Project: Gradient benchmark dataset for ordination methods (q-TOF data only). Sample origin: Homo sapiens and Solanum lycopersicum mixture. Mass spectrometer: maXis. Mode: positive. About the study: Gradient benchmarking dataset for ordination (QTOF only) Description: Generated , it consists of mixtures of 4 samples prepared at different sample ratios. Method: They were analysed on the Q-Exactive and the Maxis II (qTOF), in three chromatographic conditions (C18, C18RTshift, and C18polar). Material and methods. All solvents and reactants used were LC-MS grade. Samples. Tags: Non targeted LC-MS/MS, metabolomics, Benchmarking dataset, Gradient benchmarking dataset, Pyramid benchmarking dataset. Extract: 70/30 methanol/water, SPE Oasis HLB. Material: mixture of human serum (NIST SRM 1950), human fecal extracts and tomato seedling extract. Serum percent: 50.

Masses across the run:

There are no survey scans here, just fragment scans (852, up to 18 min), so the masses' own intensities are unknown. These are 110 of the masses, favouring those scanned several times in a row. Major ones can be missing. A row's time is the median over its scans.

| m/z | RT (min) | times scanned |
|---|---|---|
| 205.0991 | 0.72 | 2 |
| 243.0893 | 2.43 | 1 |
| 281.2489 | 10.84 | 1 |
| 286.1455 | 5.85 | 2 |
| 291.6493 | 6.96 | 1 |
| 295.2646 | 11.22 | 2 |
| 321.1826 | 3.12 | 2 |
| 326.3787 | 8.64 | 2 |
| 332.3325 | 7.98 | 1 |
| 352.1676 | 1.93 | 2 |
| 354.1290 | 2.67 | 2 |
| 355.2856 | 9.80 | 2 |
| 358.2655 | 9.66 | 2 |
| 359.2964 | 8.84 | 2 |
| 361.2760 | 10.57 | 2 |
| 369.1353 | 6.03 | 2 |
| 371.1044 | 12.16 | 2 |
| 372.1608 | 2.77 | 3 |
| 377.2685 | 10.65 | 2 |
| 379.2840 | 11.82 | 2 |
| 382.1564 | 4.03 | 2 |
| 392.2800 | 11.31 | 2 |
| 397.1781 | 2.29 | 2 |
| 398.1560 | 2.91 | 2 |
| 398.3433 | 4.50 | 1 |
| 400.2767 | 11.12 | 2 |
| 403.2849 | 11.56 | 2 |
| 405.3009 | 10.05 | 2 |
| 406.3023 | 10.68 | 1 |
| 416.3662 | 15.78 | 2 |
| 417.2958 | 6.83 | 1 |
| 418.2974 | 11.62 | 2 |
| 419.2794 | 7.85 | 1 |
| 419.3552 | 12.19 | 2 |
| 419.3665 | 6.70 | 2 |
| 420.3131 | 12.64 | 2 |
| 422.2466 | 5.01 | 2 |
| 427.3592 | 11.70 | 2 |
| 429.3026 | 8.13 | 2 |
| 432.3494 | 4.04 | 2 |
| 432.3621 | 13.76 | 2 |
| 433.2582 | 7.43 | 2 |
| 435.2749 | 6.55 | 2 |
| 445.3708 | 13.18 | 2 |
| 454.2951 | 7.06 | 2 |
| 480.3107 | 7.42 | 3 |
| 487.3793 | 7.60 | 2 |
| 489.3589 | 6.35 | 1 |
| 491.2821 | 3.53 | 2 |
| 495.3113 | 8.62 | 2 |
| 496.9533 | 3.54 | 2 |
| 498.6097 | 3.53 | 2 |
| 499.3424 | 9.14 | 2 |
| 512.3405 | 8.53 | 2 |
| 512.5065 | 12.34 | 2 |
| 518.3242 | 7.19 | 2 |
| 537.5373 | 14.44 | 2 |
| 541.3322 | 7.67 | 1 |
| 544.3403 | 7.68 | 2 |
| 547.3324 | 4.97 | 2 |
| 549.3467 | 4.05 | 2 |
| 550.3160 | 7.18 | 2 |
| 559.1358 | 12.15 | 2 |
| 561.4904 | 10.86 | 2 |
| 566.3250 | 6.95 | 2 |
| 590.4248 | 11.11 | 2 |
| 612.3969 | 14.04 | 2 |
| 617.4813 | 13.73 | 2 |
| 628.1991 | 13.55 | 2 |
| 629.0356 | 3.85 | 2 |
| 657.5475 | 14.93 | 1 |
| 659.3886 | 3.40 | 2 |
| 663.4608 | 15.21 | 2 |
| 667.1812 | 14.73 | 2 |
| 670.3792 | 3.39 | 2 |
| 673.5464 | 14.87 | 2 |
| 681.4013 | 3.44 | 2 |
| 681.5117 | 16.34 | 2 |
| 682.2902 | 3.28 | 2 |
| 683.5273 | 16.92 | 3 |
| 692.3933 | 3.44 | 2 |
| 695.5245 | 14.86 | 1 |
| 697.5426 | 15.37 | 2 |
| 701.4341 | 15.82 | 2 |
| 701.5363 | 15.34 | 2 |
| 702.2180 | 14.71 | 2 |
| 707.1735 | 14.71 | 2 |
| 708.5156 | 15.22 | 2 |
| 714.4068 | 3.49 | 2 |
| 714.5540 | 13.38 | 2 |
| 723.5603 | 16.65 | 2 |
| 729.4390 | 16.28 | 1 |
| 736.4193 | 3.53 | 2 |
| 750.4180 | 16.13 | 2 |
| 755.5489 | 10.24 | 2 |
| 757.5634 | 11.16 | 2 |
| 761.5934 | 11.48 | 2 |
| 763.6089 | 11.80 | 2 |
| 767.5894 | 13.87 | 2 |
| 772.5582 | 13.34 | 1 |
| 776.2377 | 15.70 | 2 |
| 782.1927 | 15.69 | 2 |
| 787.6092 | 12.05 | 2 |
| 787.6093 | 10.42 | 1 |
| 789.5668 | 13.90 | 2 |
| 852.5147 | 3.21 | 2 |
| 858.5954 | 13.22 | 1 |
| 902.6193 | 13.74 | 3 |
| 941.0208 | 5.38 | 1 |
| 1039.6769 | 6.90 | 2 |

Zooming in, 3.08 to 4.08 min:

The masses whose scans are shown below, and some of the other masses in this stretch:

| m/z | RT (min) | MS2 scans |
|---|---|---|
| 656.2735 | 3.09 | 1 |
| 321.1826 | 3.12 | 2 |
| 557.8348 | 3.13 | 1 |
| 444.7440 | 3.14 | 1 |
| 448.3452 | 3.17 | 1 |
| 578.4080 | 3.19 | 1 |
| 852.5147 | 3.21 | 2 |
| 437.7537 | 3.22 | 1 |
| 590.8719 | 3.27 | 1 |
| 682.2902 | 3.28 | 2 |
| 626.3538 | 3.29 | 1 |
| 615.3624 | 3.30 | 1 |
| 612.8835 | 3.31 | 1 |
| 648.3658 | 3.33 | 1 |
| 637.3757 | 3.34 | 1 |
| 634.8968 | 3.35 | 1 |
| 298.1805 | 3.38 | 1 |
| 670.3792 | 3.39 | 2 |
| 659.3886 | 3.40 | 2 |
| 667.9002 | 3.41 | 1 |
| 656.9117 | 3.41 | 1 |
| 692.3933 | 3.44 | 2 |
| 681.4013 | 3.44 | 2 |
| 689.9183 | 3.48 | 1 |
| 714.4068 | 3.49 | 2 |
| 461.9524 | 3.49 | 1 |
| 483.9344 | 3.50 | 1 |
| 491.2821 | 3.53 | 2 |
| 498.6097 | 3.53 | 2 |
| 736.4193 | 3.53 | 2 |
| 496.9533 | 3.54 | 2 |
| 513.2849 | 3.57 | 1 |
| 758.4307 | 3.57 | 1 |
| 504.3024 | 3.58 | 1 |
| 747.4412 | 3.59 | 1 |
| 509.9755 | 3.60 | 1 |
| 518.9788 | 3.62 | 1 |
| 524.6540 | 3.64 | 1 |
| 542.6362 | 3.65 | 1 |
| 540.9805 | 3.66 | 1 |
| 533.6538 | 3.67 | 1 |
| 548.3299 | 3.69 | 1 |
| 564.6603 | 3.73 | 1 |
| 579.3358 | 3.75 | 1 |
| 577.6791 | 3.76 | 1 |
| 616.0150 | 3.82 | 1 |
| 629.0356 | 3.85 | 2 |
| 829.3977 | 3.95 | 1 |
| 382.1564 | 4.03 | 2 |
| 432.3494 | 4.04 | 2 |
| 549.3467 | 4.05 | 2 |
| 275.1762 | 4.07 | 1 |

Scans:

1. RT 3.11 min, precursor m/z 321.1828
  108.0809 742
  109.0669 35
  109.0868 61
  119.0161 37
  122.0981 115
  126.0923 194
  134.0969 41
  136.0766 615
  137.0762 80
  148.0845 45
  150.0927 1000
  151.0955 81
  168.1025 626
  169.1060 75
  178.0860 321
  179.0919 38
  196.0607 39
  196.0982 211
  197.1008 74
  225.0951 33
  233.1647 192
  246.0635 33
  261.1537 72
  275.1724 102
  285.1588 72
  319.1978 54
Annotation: Likely formula C17H24N2O4 ([M+H]+, ion C17H25N2O4+).
Peak formulas, by exact mass: 108.0809 C7H10N+; 126.0923 C7H12NO+; 134.0969 C9H12N+; 136.0766 C8H10NO+; 168.1025 C9H14NO2+; 178.0860 C10H12NO2+; 196.0982 C10H14NO3+; 233.1647 C14H21N2O+ loss of C3H4O3; 285.1588 C17H21N2O2+ loss of 2 H2O

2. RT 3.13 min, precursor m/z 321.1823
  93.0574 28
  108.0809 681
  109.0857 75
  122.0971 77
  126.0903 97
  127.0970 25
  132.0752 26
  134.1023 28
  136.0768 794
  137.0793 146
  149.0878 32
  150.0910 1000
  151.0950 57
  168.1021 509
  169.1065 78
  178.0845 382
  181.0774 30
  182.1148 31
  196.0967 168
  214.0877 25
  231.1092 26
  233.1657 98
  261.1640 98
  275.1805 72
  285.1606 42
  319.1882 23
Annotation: Likely formula C17H24N2O4 ([M+H]+, ion C17H25N2O4+).
Peak formulas, by exact mass: 108.0809 C7H10N+; 122.0971 C8H12N+; 126.0903 C7H12NO+; 136.0768 C8H10NO+; 150.0910 C9H12NO+; 168.1021 C9H14NO2+; 196.0967 C10H14NO3+; 233.1657 C14H21N2O+ loss of C3H4O3; 285.1606 C17H21N2O2+ loss of 2 H2O

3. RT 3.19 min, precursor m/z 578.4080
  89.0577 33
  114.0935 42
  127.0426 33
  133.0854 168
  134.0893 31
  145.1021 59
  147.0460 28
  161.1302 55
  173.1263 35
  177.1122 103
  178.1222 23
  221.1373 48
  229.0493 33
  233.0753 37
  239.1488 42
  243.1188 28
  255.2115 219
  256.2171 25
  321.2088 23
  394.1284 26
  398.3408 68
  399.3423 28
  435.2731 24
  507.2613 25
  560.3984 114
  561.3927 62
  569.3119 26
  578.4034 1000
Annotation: Ion formula probably C33H56NO7+.
Candidates, with the chance of each: CC1CCC2(NC1)OC1CC3C4CCC5CC(OC6OC(CO)C(O)C(O)C6O)CCC5(C)C4CCC3(C)C1C2C as [M+H]+: 0.21; Capsicastrine, CC1CCC(C(C)C2C(O)CC3C4CC=C5CC(OC6OC(CO)C(O)C(O)C6O)CCC5(C)C4CCC32C)NC1 as [M+H]+: 0.12; Jurubin, CC(CCC1(O)OC2CC3C4CCC5CC(N)CCC5(C)C4CCC3(C)C2C1C)COC1OC(CO)C(O)C(O)C1O as [M+H-H2O]+: 0.10; CC1CCC2C(C)C3CCC4C(CC5C4CC(O)C4CC(OC6OC(CO)C(O)C(O)C6O)CCC45C)C3CN2C1 as [M+H]+: 0.10; something else: 0.47
Peak formulas, by exact mass: 127.0426 C9H5N+•; 145.1021 C11H13+; 178.1222 C11H16NO+; 229.0493 C13H9O4+; 239.1488 C10H23O6+; 255.2115 C19H27+; 398.3408 C27H44NO+; 435.2731 C25H39O6+; 560.3984 C33H54NO6+ loss of H2O; 578.4034 C33H56NO7+ precursor

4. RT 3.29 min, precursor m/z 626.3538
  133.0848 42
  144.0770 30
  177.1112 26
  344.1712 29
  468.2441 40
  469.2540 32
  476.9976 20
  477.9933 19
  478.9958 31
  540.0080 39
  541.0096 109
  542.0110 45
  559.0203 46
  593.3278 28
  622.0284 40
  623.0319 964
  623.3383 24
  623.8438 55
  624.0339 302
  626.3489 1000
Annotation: Ion formula probably C32H52NO11+. This scan alone may not settle the call.

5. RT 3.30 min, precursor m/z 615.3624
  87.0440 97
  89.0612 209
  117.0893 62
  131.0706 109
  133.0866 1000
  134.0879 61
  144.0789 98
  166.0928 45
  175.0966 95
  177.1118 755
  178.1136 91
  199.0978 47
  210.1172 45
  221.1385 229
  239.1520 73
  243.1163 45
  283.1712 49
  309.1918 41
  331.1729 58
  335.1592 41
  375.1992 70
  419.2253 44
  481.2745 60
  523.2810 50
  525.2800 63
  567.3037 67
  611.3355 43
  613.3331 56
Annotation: Small ions: 133.0866 C6H13O3+, 87.0440 C4H7O2+. Often a marker: 133.0866 (polyethylene glycol unit); isomers are possible. No formula scored well. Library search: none.

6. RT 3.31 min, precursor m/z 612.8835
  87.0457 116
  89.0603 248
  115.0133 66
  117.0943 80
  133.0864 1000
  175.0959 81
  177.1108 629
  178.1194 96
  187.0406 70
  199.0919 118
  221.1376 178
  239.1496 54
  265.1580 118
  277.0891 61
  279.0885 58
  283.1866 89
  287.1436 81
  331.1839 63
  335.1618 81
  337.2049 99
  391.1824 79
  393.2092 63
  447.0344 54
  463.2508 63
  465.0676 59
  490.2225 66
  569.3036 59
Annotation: Small ions: 133.0864 C6H13O3+, 89.0603 C4H9O2+. Often a marker: 133.0864 (polyethylene glycol unit), 89.0603 (polyethylene glycol unit); isomers are possible. No formula scored well. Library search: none.

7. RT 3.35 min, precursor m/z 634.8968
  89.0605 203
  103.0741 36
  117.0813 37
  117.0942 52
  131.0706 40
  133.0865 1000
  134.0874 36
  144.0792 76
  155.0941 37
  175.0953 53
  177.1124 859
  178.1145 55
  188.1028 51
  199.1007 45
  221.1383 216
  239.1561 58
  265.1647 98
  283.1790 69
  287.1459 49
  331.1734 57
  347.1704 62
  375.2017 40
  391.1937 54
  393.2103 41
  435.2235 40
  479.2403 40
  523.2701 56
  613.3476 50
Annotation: Small ions: 133.0865 C6H13O3+, 89.0605 C4H9O2+. Often a marker: 133.0865 (polyethylene glycol unit), 89.0605 (polyethylene glycol unit); isomers are possible. No formula scored well. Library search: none.

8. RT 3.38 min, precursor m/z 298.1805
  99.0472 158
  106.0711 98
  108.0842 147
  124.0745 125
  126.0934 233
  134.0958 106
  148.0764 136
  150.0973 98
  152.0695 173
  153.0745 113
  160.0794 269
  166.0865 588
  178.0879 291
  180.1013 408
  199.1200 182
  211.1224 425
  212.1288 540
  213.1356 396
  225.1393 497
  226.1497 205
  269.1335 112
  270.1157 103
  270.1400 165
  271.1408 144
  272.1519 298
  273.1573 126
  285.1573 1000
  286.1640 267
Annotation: No formula scored well. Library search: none.

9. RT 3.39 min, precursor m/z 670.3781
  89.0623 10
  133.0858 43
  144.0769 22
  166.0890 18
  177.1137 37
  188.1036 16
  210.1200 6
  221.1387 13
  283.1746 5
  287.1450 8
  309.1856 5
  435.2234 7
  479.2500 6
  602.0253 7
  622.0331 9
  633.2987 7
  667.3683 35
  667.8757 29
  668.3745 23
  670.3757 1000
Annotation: Ion formula probably C32H57NNaO12+. Another ion of the same compound would help confirm this.

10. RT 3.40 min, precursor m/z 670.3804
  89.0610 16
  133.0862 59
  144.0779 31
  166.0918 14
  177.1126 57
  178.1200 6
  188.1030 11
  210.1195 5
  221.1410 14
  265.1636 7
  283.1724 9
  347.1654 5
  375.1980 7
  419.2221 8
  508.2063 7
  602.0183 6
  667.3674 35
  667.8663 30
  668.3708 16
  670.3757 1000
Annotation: Ion formula probably C32H57NNaO12+. Another ion of the same compound would help confirm this.
Peak formulas, by exact mass: 133.0862 C6H13O3+; 144.0779 C8H11NNa+; 177.1126 C8H17O4+; 178.1200 C9H17NNaO+; 221.1410 C13H19NO2+•; 265.1636 C12H25O6+; 375.1980 C16H32NaO8+

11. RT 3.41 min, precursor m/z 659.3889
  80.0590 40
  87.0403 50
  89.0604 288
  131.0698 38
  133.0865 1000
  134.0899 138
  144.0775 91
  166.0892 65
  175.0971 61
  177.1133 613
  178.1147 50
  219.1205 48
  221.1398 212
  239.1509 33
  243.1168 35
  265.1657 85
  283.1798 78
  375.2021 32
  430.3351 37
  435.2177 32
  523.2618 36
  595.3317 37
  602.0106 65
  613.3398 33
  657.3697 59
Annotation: Small ions: 133.0865 C6H13O3+, 89.0604 C4H9O2+. Often a marker: 133.0865 (polyethylene glycol unit), 89.0604 (polyethylene glycol unit); isomers are possible. No formula scored well. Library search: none.

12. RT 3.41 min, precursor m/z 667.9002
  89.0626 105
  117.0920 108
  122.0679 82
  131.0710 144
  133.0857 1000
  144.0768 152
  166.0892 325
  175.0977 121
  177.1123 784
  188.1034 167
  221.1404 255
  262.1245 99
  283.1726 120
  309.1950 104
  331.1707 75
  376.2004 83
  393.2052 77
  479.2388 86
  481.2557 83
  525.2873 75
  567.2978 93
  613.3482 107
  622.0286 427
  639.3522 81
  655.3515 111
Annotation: Small ions: 131.0710 C6H11O3+, 117.0920 C6H13O2+. No formula scored well. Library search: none.

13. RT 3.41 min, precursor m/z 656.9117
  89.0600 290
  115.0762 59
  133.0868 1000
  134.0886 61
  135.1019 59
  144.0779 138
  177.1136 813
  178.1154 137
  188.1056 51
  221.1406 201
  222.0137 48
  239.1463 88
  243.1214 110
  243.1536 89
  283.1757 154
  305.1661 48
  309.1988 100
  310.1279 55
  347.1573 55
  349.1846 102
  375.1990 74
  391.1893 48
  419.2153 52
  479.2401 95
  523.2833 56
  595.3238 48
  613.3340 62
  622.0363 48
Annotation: Small ions: 135.1019 C6H15O3+, 133.0868 C6H13O3+, 115.0762 C6H11O2+, 89.0600 C4H9O2+. Often a marker: 133.0868 (polyethylene glycol unit), 89.0600 (polyethylene glycol unit); isomers are possible. No formula scored well. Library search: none.

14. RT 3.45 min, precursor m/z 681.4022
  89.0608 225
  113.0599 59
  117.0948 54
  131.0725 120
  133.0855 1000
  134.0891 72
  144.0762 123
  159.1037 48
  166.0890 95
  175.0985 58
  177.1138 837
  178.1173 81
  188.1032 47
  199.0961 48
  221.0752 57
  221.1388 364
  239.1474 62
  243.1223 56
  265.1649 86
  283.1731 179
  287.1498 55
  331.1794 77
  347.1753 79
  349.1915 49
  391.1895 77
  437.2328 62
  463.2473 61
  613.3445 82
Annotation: Small ions: 144.0762 C5H10N3O2+, 89.0608 C4H9O2+. Often a marker: 89.0608 (polyethylene glycol unit); isomers are possible. No formula scored well. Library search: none.

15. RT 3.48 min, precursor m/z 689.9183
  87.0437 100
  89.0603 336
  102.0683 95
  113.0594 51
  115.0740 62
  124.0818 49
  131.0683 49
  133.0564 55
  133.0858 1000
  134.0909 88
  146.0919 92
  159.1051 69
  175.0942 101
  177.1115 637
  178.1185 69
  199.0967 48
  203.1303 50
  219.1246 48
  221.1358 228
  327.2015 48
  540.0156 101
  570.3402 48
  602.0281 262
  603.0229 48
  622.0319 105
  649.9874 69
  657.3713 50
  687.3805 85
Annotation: Small ions: 146.0919 C5H12N3O2+, 89.0603 C4H9O2+, 87.0437 C4H7O2+. Often a marker: 89.0603 (polyethylene glycol unit); isomers are possible. No formula scored well. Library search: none.

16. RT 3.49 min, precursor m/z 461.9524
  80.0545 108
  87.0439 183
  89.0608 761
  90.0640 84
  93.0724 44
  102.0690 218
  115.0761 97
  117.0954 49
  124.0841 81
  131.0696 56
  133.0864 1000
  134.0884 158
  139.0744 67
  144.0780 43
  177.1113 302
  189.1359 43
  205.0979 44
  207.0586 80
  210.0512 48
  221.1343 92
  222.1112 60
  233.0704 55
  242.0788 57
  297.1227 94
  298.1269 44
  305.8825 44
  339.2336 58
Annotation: Small ions: 133.0864 C6H13O3+, 115.0761 C6H11O2+, 89.0608 C4H9O2+, 87.0439 C4H7O2+. Often a marker: 133.0864 (polyethylene glycol unit), 89.0608 (polyethylene glycol unit); isomers are possible. No formula scored well. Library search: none.

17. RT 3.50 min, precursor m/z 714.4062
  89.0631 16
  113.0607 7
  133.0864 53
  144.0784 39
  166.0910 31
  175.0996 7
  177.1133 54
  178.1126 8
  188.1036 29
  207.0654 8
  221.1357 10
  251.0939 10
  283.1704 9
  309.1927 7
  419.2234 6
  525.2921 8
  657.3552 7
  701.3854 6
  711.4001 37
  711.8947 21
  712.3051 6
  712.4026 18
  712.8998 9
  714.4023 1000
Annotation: Small ions: 133.0864 C6H13O3+, 113.0607 C6H9O2+. Often a marker: 133.0864 (polyethylene glycol unit); isomers are possible. No formula scored well. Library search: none.

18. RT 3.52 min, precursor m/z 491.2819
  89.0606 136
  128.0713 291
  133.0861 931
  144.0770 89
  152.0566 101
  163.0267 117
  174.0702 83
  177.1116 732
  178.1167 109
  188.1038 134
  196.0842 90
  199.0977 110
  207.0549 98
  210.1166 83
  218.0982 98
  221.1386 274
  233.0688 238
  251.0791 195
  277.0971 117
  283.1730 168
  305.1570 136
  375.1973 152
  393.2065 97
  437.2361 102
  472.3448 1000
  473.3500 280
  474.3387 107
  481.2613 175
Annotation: Small ions: 128.0713 C6H10NO2+, 89.0606 C4H9O2+. No formula scored well. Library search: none.

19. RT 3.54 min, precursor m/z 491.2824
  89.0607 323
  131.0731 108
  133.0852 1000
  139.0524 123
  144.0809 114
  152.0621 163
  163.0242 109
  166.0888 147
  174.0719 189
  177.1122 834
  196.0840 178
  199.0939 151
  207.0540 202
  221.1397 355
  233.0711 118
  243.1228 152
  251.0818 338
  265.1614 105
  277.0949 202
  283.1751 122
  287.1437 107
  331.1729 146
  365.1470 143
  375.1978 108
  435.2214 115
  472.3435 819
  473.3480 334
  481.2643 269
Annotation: Small ions: 144.0809 C10H10N+, 89.0607 C4H9O2+. Often a marker: 89.0607 (polyethylene glycol unit); isomers are possible. No formula scored well. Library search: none.

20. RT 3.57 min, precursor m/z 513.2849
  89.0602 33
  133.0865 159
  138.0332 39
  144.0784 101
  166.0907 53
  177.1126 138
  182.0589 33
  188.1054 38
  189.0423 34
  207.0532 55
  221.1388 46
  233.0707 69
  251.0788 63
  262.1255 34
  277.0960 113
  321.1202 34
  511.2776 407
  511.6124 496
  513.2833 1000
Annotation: Small ions: 133.0865 C6H13O3+, 89.0602 C4H9O2+. Often a marker: 133.0865 (polyethylene glycol unit); isomers are possible. No formula scored well. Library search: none.

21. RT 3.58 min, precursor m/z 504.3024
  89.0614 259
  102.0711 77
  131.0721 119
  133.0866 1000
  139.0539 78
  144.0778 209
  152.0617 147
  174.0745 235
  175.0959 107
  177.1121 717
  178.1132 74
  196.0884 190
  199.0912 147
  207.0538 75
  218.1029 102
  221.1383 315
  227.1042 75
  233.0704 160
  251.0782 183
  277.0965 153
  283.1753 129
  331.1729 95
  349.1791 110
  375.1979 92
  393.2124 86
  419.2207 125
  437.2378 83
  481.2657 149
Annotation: Likely formula C21H42O12 ([M+NH4]+, ion C21H46NO12+). This scan alone may not settle the call.
Candidates for C21H42O12 [M+NH4]+, with the chance of each: COC(=O)COCCOCCOCCOCCOCCOCCOCCOCCOCCO: 0.23; O=C(O)CCOCCOCCOCCOCCOCCOCCOCCOCCOCCO: 0.19; something else: 0.58
Peak formulas, by exact mass: 133.0866 C6H13O3+; 139.0539 C11H7+; 152.0617 C12H8+•; 175.0959 C8H15O4+; 177.1121 C8H17O4+; 196.0884 C14H12O+•; 218.1029 C9H16NO5+; 221.1383 C10H21O5+; 251.0782 C12H13NO5+•; 283.1753 C12H27O7+; 393.2124 C18H33O9+; 437.2378 C20H37O10+

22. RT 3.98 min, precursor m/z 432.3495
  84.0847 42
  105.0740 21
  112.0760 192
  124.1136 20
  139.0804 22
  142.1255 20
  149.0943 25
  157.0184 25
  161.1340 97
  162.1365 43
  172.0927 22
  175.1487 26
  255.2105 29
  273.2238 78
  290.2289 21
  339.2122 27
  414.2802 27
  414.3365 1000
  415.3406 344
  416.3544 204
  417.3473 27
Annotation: Composition C27H46NO3+; not identified further. This scan alone may not settle the call.
Peak formulas, by exact mass: 112.0760 C6H10NO+; 414.3365 C27H44NO2+ loss of H2O

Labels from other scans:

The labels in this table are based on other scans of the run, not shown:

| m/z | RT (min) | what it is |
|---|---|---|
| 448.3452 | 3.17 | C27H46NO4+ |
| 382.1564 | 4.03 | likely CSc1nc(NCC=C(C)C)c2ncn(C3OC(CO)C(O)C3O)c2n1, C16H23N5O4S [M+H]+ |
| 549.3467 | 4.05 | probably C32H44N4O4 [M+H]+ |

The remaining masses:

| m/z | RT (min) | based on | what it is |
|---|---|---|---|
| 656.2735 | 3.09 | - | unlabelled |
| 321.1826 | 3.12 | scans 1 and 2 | probably C17H24N2O4 [M+H]+ |
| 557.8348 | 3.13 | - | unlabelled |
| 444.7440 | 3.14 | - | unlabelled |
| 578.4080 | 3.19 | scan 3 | tentatively C33H56NO7+ |
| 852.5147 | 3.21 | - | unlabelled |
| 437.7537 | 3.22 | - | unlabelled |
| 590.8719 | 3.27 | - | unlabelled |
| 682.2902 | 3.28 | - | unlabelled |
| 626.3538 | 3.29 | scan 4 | tentatively C32H52NO11+, in a PEG-type series, so probably a contaminant |
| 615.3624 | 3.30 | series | likely a PEG-type polymer or detergent, in a series with steps of C2H4O |
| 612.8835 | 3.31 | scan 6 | unlabelled |
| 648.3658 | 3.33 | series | likely a PEG-type polymer or detergent, in a series with steps of C2H4O |
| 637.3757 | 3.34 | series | likely a PEG-type polymer or detergent, in a series with steps of C2H4O |
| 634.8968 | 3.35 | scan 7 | unlabelled |
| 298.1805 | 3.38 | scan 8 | unlabelled |
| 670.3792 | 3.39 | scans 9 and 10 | tentatively C32H57NNaO12+, in a PEG-type series, so probably a contaminant |
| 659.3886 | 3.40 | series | likely a PEG-type polymer or detergent, in a series with steps of C2H4O |
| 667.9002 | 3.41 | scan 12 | unlabelled |
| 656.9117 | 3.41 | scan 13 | unlabelled |
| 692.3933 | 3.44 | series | likely a PEG-type polymer or detergent, in a series with steps of C2H4O |
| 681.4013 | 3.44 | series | likely a PEG-type polymer or detergent, in a series with steps of C2H4O |
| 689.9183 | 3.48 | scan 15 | unlabelled |
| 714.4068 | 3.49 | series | likely a PEG-type polymer or detergent, in a series with steps of C2H4O |
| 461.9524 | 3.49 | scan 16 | unlabelled |
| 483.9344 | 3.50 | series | likely a PEG-type polymer or detergent, in a series with steps of C2H4O |
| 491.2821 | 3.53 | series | likely a PEG-type polymer or detergent, in a series with steps of C2H4O |
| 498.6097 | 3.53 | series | likely a PEG-type polymer or detergent, in a series with steps of C2H4O |
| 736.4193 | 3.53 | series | likely a PEG-type polymer or detergent, in a series with steps of C2H4O |
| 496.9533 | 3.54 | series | likely a PEG-type polymer or detergent, in a series with steps of C2H4O |
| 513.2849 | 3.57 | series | likely a PEG-type polymer or detergent, in a series with steps of C2H4O |
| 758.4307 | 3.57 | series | likely a PEG-type polymer or detergent, in a series with steps of C2H4O |
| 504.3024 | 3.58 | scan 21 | probably C21H42O12 [M+NH4]+, in a PEG-type series, so probably a contaminant |
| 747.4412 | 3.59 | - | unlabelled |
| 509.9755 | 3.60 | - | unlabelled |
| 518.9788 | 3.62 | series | likely a PEG-type polymer or detergent, in a series with steps of C2H4O |
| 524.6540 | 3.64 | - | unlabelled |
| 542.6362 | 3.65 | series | likely a PEG-type polymer or detergent, in a series with steps of C2H4O |
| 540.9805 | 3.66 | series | likely a PEG-type polymer or detergent, in a series with steps of C2H4O |
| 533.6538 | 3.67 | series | likely a PEG-type polymer or detergent, in a series with steps of C2H4O |
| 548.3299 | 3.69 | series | likely a PEG-type polymer or detergent, in a series with steps of C2H4O |
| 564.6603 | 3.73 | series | likely a PEG-type polymer or detergent, in a series with steps of C2H4O |
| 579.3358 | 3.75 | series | likely a PEG-type polymer or detergent, in a series with steps of C2H4O |
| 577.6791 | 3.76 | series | likely a PEG-type polymer or detergent, in a series with steps of C2H4O |
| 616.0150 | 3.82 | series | likely a PEG-type polymer or detergent, in a series with steps of C2H4O |
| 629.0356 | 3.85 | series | likely a PEG-type polymer or detergent, in a series with steps of C2H4O |
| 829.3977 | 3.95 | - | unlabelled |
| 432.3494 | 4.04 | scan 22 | probably C27H46NO3+ |
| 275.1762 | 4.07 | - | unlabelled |